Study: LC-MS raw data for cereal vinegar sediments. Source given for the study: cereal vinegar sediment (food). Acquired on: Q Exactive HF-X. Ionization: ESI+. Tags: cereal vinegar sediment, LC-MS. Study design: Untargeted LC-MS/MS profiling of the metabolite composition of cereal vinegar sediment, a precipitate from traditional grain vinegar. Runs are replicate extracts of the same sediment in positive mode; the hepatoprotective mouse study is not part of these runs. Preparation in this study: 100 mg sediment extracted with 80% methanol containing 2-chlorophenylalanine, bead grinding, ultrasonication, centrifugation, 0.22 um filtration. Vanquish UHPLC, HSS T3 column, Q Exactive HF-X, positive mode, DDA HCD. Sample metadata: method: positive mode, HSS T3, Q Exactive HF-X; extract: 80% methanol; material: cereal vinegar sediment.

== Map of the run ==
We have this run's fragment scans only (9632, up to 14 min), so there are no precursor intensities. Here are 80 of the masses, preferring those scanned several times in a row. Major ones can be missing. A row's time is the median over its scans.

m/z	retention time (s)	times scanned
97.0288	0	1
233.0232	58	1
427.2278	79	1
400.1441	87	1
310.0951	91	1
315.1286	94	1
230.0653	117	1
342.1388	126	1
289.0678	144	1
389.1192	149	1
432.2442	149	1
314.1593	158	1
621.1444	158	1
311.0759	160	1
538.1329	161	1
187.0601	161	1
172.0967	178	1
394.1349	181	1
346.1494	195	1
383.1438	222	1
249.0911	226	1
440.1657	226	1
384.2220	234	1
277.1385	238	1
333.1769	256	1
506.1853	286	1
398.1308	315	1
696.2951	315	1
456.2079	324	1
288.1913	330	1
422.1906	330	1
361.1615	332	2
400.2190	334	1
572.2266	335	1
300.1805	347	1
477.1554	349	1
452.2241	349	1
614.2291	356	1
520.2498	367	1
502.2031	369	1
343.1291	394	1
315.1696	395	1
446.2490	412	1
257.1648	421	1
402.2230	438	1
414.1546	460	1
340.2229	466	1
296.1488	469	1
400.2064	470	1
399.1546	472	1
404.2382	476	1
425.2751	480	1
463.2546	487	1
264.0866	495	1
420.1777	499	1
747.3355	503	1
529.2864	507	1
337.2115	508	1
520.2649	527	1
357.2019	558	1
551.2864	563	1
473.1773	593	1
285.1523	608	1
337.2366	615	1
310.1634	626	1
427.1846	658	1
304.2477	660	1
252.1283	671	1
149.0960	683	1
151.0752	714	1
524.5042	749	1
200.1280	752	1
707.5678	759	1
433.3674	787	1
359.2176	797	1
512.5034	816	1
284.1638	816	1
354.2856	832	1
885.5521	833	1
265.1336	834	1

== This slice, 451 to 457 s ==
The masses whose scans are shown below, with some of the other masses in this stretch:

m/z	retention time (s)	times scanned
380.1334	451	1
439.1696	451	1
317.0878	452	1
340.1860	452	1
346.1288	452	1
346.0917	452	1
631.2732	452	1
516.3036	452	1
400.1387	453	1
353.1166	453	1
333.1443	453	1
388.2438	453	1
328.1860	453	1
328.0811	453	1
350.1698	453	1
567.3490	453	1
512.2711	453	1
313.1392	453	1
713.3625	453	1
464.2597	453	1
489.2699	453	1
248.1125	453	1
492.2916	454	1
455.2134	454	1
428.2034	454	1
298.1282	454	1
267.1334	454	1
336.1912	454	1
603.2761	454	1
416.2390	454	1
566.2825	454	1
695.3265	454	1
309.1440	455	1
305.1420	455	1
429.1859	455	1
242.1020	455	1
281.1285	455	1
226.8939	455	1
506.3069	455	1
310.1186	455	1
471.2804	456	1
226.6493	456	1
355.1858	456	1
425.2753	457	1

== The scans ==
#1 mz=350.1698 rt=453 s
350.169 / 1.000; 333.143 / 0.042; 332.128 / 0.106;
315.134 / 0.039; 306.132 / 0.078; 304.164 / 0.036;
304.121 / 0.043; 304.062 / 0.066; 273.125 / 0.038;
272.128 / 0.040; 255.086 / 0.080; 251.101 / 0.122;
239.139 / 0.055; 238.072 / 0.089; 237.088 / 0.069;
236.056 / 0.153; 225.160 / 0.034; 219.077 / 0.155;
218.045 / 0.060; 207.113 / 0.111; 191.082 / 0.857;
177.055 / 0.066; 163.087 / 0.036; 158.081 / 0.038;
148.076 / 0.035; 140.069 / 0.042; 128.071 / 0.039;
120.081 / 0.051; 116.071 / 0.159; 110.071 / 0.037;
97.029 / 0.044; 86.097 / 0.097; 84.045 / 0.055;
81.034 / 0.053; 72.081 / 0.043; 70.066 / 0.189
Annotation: By mass alone: 120.081 C8H10N+, 116.071 C5H10NO2+, 97.029 C5H5O2+, 86.097 C5H12N+, 84.045 C4H6NO+, 81.034 C5H5O+, 72.081 C4H10N+, 70.066 C4H8N+. Often a marker: 70.066 (proline immonium); isomers are possible. Tentative formulas, best first: C17H24N3O5+, score 0.43. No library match.

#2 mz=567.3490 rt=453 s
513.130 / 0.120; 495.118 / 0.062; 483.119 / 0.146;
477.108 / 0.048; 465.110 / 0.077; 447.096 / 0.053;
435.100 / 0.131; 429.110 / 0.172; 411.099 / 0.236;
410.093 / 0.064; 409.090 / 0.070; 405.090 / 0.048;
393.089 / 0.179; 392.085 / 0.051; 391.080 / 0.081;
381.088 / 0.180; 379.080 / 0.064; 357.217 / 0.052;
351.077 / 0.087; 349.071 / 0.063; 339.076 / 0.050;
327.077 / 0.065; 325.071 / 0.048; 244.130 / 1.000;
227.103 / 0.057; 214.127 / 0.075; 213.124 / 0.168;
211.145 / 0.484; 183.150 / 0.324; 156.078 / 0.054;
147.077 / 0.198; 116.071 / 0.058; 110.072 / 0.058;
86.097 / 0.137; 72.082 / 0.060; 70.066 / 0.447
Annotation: Likely formula C27H46N6O7 ([M+H]+, ion C27H47N6O7+). (p = 1.00). Likely class: Polypeptides.
Peak formulas, by exact mass: 70.066 C4H8N+; 72.082 C4H10N+; 86.097 C5H12N+; 110.072 C5H8N3+; 116.071 C5H10NO2+; 147.077 C5H11N2O3+; 156.078 C6H10N3O2+; 183.150 C10H19N2O+; 211.145 C11H19N2O2+; 213.124 C10H17N2O3+; 227.103 C10H15N2O4+; 244.130 C10H18N3O4+

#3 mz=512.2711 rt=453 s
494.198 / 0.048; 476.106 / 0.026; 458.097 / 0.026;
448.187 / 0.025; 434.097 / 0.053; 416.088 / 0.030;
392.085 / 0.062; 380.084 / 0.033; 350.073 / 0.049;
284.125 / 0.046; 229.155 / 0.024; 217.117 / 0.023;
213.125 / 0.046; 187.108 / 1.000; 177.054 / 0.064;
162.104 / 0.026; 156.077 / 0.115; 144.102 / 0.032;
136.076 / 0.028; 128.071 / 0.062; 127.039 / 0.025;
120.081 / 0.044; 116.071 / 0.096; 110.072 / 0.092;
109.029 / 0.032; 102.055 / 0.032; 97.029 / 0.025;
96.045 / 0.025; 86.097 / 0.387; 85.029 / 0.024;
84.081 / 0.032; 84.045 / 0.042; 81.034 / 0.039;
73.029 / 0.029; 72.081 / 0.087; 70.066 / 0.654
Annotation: By mass alone: 156.077 C6H10N3O2+, 128.071 C6H10NO2+, 116.071 C5H10NO2+, 110.072 C5H8N3+, 86.097 C5H12N+, 72.081 C4H10N+, 70.066 C4H8N+. Often a marker: 86.097 (leucine or isoleucine immonium), 70.066 (proline immonium); isomers are possible. Tentative formulas, best first: C23H38N5O8+, score 0.13. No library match.

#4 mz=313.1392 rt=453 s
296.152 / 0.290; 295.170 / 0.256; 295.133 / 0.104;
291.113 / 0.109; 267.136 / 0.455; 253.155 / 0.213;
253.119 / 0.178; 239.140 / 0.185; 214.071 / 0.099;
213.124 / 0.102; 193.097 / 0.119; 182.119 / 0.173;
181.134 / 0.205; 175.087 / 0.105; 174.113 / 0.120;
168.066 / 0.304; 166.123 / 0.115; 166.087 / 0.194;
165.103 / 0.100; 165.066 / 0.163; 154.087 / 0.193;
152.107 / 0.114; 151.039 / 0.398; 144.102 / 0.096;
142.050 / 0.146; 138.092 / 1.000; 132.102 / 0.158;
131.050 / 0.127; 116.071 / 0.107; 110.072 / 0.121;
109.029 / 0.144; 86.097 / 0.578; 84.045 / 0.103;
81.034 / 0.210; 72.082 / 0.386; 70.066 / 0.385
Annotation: Ion formula C14H21N2O6+; adduct and structure open. (p = 0.97).
Peak formulas, by exact mass: 70.066 C4H8N+; 72.082 C4H10N+; 81.034 C5H5O+; 84.045 C4H6NO+; 86.097 C5H12N+; 109.029 C6H5O2+; 116.071 C5H10NO2+; 131.050 C9H7O+; 132.102 C6H14NO2+; 138.092 C8H12NO+; 142.050 C6H8NO3+; 144.102 C7H14NO2+; 151.039 C8H7O3+; 152.107 C9H14NO+; 154.087 C8H12NO2+; 165.066 C8H9N2O2+; 165.103 C9H13N2O+; 166.087 C9H12NO2+; 166.123 C10H16NO+; 168.066 C8H10NO3+; 174.113 C8H16NO3+; 175.087 C10H11N2O+; 181.134 C10H17N2O+; 182.119 C10H16NO2+; 193.097 C10H13N2O2+; 213.124 C10H17N2O3+; 214.071 C9H12NO5+; 239.140 C12H19N2O3+; 253.119 C12H17N2O4+; 267.136 C13H19N2O4+

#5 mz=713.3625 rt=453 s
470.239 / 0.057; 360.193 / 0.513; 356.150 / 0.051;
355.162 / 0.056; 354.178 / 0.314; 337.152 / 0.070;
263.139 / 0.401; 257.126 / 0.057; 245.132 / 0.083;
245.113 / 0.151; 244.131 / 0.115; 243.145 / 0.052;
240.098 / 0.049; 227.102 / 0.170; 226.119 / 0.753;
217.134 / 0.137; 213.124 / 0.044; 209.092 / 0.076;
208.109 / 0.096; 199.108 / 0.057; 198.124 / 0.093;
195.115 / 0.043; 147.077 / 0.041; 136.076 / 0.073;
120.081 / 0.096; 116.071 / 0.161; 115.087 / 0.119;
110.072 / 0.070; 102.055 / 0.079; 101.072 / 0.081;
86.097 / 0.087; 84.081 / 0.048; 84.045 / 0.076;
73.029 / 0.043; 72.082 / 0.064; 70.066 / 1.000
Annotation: [M+H]+ of C34H48N8O9; a weak lead is NC(=O)CCC(NC(=O)C1CCCN1)C(=O)NC(CCC(N)=O)C(=O)N1CCCC1C(=O)NC(Cc1ccccc1)C(=O)N1CCCC1C(=O)O or something close to it. (p = 0.51).
Peak formulas, by exact mass: 70.066 C4H8N+; 72.082 C4H10N+; 73.029 C3H5O2+; 84.045 C4H6NO+; 84.081 C5H10N+; 86.097 C5H12N+; 101.072 C4H9N2O+; 102.055 C4H8NO2+; 110.072 C5H8N3+; 115.087 C5H11N2O+; 116.071 C5H10NO2+; 120.081 C8H10N+; 136.076 C8H10NO+; 147.077 C5H11N2O3+; 198.124 C9H16N3O2+; 199.108 C9H15N2O3+; 208.109 C10H14N3O2+; 209.092 C10H13N2O3+; 213.124 C10H17N2O3+; 217.134 C13H17N2O+; 226.119 C10H16N3O3+; 227.102 C8H13N5O3+•; 240.098 C10H14N3O4+; 245.113 C8H15N5O4+•; 257.126 C10H17N4O4+; 355.162 C15H23N4O6+; 360.193 C19H26N3O4+; 470.239 C19H32N7O7+

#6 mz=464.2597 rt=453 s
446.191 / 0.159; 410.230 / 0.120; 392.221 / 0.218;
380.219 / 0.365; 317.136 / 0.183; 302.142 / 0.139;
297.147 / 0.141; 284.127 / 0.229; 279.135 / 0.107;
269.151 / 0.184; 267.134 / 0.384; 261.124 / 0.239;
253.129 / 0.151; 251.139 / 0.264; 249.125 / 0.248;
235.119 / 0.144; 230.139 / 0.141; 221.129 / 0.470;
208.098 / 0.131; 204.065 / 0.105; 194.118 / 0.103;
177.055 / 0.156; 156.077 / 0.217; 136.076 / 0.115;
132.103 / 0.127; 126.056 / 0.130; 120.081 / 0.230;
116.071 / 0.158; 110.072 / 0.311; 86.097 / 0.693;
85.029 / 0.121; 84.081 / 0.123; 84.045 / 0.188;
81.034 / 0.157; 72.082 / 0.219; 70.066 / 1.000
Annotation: Neutral losses: 3 H2O to 410.230. By mass alone: 156.077 C6H10N3O2+, 136.076 C8H10NO+, 132.103 C6H14NO2+, 126.056 C6H8NO2+, 120.081 C8H10N+, 116.071 C5H10NO2+, 110.072 C5H8N3+, 86.097 C5H12N+, 85.029 C4H5O2+, 84.081 C5H10N+, 84.045 C4H6NO+, 81.034 C5H5O+, 72.082 C4H10N+, 70.066 C4H8N+. Often a marker: 120.081 (phenylalanine immonium), 110.072 (histidine immonium), 86.097 (leucine or isoleucine immonium); isomers are possible. Formula: undetermined. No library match.

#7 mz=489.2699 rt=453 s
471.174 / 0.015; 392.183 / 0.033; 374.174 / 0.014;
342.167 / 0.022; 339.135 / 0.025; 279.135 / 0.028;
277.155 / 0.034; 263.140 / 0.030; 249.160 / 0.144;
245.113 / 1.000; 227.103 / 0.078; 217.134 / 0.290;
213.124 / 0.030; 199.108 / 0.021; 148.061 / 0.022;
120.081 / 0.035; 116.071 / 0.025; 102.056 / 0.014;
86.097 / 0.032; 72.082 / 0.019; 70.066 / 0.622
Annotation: Tentative composition C25H37N4O6+. This spectrum alone may not be enough to confirm it. (p = 0.59).
Peak formulas, by exact mass: 70.066 C4H8N+; 217.134 C13H17N2O+; 227.103 C10H15N2O4+; 249.160 C14H21N2O2+
Structure candidates for C25H36N4O6 [M+H]+, most likely first: CC(C)CC(N)C(=O)N1CCCC1C(=O)NC(Cc1ccc(O)cc1)C(=O)N1CCCC1C(=O)O (0.20); CCC(C)C(N)C(=O)N1CCCC1C(=O)NC(Cc1ccc(O)cc1)C(=O)N1CCCC1C(=O)O (in silico) (0.03); something else (0.77)

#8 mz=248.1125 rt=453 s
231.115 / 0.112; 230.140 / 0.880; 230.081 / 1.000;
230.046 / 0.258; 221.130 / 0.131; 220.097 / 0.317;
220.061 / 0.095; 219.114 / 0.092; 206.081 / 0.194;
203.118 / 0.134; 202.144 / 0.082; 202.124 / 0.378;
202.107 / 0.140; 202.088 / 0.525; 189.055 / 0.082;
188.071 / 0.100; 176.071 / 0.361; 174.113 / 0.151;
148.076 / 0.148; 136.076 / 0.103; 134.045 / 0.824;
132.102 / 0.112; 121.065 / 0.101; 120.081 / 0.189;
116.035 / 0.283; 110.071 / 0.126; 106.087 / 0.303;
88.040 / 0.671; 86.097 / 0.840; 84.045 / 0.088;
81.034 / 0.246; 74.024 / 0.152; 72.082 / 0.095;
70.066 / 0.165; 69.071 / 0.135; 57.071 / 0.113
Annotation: Tentative composition C10H18NO6+. (p = 0.81). Likely class: Carboxylic acids and derivatives.
Peak formulas, by exact mass: 57.071 C4H9+; 69.071 C5H9+; 70.066 C4H8N+; 72.082 C4H10N+; 74.024 C2H4NO2+; 81.034 C5H5O+; 84.045 C4H6NO+; 86.097 C5H12N+; 88.040 C3H6NO2+; 106.087 C4H12NO2+; 116.035 C4H6NO3+; 120.081 C8H10N+; 121.065 C8H9O+; 132.102 C6H14NO2+; 134.045 C4H8NO4+; 136.076 C8H10NO+; 148.076 C9H10NO+; 174.113 C8H16NO3+; 176.071 C10H10NO2+

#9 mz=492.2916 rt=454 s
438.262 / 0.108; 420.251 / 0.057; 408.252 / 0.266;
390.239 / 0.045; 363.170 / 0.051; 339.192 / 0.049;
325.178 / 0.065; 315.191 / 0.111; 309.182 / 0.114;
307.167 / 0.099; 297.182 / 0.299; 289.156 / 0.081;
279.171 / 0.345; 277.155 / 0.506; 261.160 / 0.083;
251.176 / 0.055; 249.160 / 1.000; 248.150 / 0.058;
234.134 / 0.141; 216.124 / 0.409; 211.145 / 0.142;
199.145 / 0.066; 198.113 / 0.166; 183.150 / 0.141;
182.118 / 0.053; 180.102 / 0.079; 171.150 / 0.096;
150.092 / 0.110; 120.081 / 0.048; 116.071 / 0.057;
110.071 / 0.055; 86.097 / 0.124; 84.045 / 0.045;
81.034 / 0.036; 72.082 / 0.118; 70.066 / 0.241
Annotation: Tentative composition C22H42N3O9+. (p = 0.68).
Peak formulas, by exact mass: 70.066 C4H8N+; 72.082 C4H10N+; 84.045 C4H6NO+; 86.097 C5H12N+; 110.071 C5H8N3+; 116.071 C5H10NO2+; 120.081 C8H10N+; 150.092 C9H12NO+; 171.150 C9H19N2O+; 180.102 C10H14NO2+; 182.118 C10H16NO2+; 183.150 C10H19N2O+; 198.113 C10H16NO3+; 199.145 C10H19N2O2+; 211.145 C11H19N2O2+; 216.124 C10H18NO4+; 234.134 C10H20NO5+; 248.150 C11H22NO5+; 249.160 C14H21N2O2+; 251.176 C14H23N2O2+; 297.182 C15H25N2O4+; 390.239 C21H32N3O4+; 408.252 C21H34N3O5+; 420.251 C22H34N3O5+; 438.262 C22H36N3O6+

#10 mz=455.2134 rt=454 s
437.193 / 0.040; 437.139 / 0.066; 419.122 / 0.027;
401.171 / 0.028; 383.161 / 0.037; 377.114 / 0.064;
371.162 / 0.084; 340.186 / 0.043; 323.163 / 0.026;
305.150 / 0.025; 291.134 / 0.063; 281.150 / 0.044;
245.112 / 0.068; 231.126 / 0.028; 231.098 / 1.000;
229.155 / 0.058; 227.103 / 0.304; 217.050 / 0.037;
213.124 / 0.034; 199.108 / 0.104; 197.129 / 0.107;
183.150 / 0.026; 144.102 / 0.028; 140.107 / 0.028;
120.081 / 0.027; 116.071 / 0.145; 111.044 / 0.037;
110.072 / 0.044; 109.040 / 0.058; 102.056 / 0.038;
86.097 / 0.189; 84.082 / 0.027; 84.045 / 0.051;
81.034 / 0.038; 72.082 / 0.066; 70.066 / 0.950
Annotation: Tentative composition C20H31N4O8+. This spectrum alone may not be enough to confirm it. (p = 0.66).
Peak formulas, by exact mass: 70.066 C4H8N+; 72.082 C4H10N+; 84.045 C4H6NO+; 86.097 C5H12N+; 109.040 C5H5N2O+; 110.072 C5H8N3+; 116.071 C5H10NO2+; 197.129 C10H17N2O2+; 199.108 C9H15N2O3+; 227.103 C10H15N2O4+; 231.098 C9H15N2O5+; 281.150 C14H21N2O4+
Structure candidates for C20H30N4O8 [M+H]+, most likely first: CC(C)C(NC(=O)C1CCCN1C(=O)C(CCC(=O)O)NC(=O)C1CCC(=O)N1)C(=O)O (in silico) (0.14); something else (0.86)

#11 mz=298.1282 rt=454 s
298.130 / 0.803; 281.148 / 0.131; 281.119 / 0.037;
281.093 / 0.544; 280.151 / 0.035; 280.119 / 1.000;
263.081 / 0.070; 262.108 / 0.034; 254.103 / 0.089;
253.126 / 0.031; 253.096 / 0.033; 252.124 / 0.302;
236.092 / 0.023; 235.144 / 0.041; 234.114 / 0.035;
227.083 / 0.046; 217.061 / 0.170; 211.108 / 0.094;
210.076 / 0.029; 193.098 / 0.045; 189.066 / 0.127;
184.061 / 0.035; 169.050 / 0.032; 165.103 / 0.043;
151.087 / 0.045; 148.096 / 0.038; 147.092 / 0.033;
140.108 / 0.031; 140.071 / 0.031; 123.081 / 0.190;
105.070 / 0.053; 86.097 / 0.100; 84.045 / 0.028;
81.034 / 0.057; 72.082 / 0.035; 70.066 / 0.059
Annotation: Ion formula C14H20NO6+; adduct and structure open. (p = 0.93).
Peak formulas, by exact mass: 70.066 C4H8N+; 81.034 C5H5O+; 86.097 C5H12N+; 105.070 C8H9+; 123.081 C8H11O+; 252.124 C13H18NO4+; 254.103 C12H16NO5+; 280.119 C14H18NO5+; 298.130 C14H20NO6+ precursor
Structure candidates for C14H19NO6 [M+H]+, most likely first: COc1ccc(C=NC2C(O)OC(CO)C(O)C2O)cc1 (0.15); something else (0.85)

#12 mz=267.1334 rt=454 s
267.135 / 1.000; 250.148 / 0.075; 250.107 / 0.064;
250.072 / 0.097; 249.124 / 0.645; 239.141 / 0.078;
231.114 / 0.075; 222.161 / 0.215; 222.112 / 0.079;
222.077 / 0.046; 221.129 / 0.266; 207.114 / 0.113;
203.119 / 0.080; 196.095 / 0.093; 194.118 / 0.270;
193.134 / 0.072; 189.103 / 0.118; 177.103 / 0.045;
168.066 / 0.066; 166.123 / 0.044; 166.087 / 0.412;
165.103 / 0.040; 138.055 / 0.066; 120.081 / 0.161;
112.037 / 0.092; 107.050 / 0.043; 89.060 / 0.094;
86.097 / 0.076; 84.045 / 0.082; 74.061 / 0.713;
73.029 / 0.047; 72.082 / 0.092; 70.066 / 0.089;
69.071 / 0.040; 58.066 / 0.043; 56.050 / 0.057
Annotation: Ion formula C13H19N2O4+; adduct and structure open. (p = 1.00). Likely class: Carboxylic acids and derivatives.
Peak formulas, by exact mass: 56.050 C3H6N+; 58.066 C3H8N+; 69.071 C5H9+; 70.066 C4H8N+; 72.082 C4H10N+; 73.029 C3H5O2+; 74.061 C3H8NO+; 84.045 C4H6NO+; 86.097 C5H12N+; 89.060 C4H9O2+; 107.050 C7H7O+; 120.081 C8H10N+; 138.055 C7H8NO2+; 165.103 C9H13N2O+; 166.087 C9H12NO2+; 166.123 C10H16NO+; 168.066 C8H10NO3+; 177.103 C10H13N2O+; 189.103 C11H13N2O+; 193.134 C11H17N2O+; 194.118 C11H16NO2+; 203.119 C12H15N2O+; 207.114 C11H15N2O2+; 221.129 C12H17N2O2+; 222.077 C11H12NO4+; 231.114 C13H15N2O2+; 239.141 C12H19N2O3+; 249.124 C13H17N2O3+; 267.135 C13H19N2O4+ precursor

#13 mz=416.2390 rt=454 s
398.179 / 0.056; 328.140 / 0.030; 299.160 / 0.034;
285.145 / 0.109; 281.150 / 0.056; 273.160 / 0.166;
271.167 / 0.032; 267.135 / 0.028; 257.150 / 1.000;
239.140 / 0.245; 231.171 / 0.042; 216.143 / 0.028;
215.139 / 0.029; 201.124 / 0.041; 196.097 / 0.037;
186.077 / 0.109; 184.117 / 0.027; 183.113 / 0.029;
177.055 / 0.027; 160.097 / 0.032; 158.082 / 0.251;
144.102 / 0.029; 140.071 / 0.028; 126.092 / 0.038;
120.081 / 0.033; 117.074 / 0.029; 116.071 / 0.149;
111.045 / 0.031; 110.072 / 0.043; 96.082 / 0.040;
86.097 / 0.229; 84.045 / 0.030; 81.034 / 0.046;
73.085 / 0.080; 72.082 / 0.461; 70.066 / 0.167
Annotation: Likely formula C19H33N3O7 ([M+H]+, ion C19H34N3O7+). (p = 0.97).
Peak formulas, by exact mass: 70.066 C4H8N+; 72.082 C4H10N+; 81.034 C5H5O+; 86.097 C5H12N+; 110.072 C5H8N3+; 116.071 C5H10NO2+; 158.082 C7H12NO3+; 186.077 C8H12NO4+; 201.124 C9H17N2O3+; 231.171 C11H23N2O3+; 239.140 C12H19N2O3+; 257.150 C12H21N2O4+; 285.145 C13H21N2O5+

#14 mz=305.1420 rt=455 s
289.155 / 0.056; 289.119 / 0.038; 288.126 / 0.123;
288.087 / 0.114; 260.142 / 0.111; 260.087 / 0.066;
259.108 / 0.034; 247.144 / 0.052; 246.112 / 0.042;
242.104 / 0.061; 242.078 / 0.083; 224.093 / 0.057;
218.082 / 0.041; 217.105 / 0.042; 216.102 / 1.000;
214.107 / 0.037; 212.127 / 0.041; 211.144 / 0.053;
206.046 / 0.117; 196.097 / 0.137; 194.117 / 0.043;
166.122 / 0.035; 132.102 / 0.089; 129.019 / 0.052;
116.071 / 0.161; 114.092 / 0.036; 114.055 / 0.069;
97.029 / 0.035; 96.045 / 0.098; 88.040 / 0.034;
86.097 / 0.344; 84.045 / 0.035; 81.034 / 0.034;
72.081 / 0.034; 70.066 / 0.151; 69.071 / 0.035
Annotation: By mass alone: 116.071 C5H10NO2+, 96.045 C5H6NO+, 86.097 C5H12N+, 70.066 C4H8N+. Often a marker: 86.097 (leucine or isoleucine immonium), 70.066 (proline immonium); isomers are possible. Formula: undetermined. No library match.

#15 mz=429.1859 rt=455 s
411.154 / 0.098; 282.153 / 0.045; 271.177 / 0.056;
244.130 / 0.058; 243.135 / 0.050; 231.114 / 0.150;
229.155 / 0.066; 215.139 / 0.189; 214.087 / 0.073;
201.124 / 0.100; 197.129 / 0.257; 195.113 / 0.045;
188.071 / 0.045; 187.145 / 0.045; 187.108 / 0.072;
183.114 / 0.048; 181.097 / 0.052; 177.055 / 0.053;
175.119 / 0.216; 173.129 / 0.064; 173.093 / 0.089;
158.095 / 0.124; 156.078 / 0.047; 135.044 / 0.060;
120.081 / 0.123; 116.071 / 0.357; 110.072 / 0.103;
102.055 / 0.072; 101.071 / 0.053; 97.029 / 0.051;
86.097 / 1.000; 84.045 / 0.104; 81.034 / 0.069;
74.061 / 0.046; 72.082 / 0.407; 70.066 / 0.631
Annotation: By mass alone: 173.129 C8H17N2O2+, 173.093 C7H13N2O3+, 120.081 C8H10N+, 116.071 C5H10NO2+, 110.072 C5H8N3+, 102.055 C4H8NO2+, 101.071 C4H9N2O+, 97.029 C5H5O2+, 86.097 C5H12N+, 84.045 C4H6NO+, 81.034 C5H5O+, 72.082 C4H10N+, 70.066 C4H8N+. Often a marker: 86.097 (leucine or isoleucine immonium), 70.066 (proline immonium); isomers are possible. Tentative formulas, best first: C19H29N2O9+, score 0.32. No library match.

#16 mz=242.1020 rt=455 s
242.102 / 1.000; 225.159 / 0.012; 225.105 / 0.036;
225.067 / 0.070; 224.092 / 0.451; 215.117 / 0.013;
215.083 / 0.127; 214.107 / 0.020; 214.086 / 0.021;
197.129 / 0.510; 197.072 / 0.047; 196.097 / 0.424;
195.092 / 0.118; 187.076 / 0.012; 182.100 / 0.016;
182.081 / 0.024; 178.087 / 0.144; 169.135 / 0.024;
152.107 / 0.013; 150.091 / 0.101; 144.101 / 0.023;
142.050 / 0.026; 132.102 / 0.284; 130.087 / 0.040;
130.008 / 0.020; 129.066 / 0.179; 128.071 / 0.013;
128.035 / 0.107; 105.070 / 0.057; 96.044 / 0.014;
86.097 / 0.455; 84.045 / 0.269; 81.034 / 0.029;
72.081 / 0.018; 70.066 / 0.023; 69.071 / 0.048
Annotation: Likely formula C11H15NO5 ([M+H]+, ion C11H16NO5+). (p = 0.81).
Peak formulas, by exact mass: 69.071 C5H9+; 70.066 C4H8N+; 81.034 C5H5O+; 84.045 C4H6NO+; 86.097 C5H12N+; 105.070 C8H9+; 128.035 C5H6NO3+; 130.087 C6H12NO2+; 142.050 C6H8NO3+; 150.091 C9H12NO+; 178.087 C10H12NO2+; 182.081 C9H12NO3+; 196.097 C10H14NO3+; 224.092 C11H14NO4+; 242.102 C11H16NO5+ precursor

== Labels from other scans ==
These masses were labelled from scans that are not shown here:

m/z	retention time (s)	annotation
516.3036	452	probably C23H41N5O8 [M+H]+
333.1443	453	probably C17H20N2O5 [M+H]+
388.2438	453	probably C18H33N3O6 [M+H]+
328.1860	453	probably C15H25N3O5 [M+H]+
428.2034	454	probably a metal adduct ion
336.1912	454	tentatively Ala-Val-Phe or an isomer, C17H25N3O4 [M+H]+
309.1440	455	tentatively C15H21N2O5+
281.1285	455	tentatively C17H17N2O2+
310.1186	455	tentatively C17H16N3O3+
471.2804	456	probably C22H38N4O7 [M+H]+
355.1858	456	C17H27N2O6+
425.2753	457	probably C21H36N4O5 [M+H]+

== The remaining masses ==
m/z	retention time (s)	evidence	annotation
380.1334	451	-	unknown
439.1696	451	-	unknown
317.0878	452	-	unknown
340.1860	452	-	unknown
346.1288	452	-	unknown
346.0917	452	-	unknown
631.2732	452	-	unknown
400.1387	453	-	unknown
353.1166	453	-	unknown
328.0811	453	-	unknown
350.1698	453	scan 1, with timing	probably [M+NH4]+ of the molecule that gives 333.1443 (C17H20N2O5)
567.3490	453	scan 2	probably C27H46N6O7 [M+H]+
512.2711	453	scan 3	unknown
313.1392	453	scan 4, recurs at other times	C14H21N2O6+ (perhaps background, or a peak's tail)
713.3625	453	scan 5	tentatively NC(=O)CCC(NC(=O)C1CCCN1)C(=O)NC(CCC(N)=O)C(=O)N1CCCC1C(=O)NC(Cc1ccccc1)C(=O)N1CCCC1C(=O)O or an isomer, C34H48N8O9 [M+H]+
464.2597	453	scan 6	unknown
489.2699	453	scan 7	tentatively C25H37N4O6+
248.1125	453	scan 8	tentatively C10H18NO6+
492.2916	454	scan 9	tentatively C22H42N3O9+
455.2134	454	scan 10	tentatively C20H31N4O8+
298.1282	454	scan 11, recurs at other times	C14H20NO6+ (perhaps background, or a peak's tail)
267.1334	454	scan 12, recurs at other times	C13H19N2O4+ (perhaps background, or a peak's tail)
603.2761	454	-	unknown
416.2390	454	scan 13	probably C19H33N3O7 [M+H]+
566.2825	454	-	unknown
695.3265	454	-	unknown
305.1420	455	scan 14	unknown
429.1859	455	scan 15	unknown
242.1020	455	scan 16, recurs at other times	probably C11H15NO5 [M+H]+ (perhaps background, or a peak's tail)
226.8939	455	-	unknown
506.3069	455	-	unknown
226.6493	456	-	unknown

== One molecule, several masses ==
- At 453 s, 2 masses probably come from one molecule, C17H20N2O5: 333.1443 [M+H]+ and 350.1698 [M+NH4]+.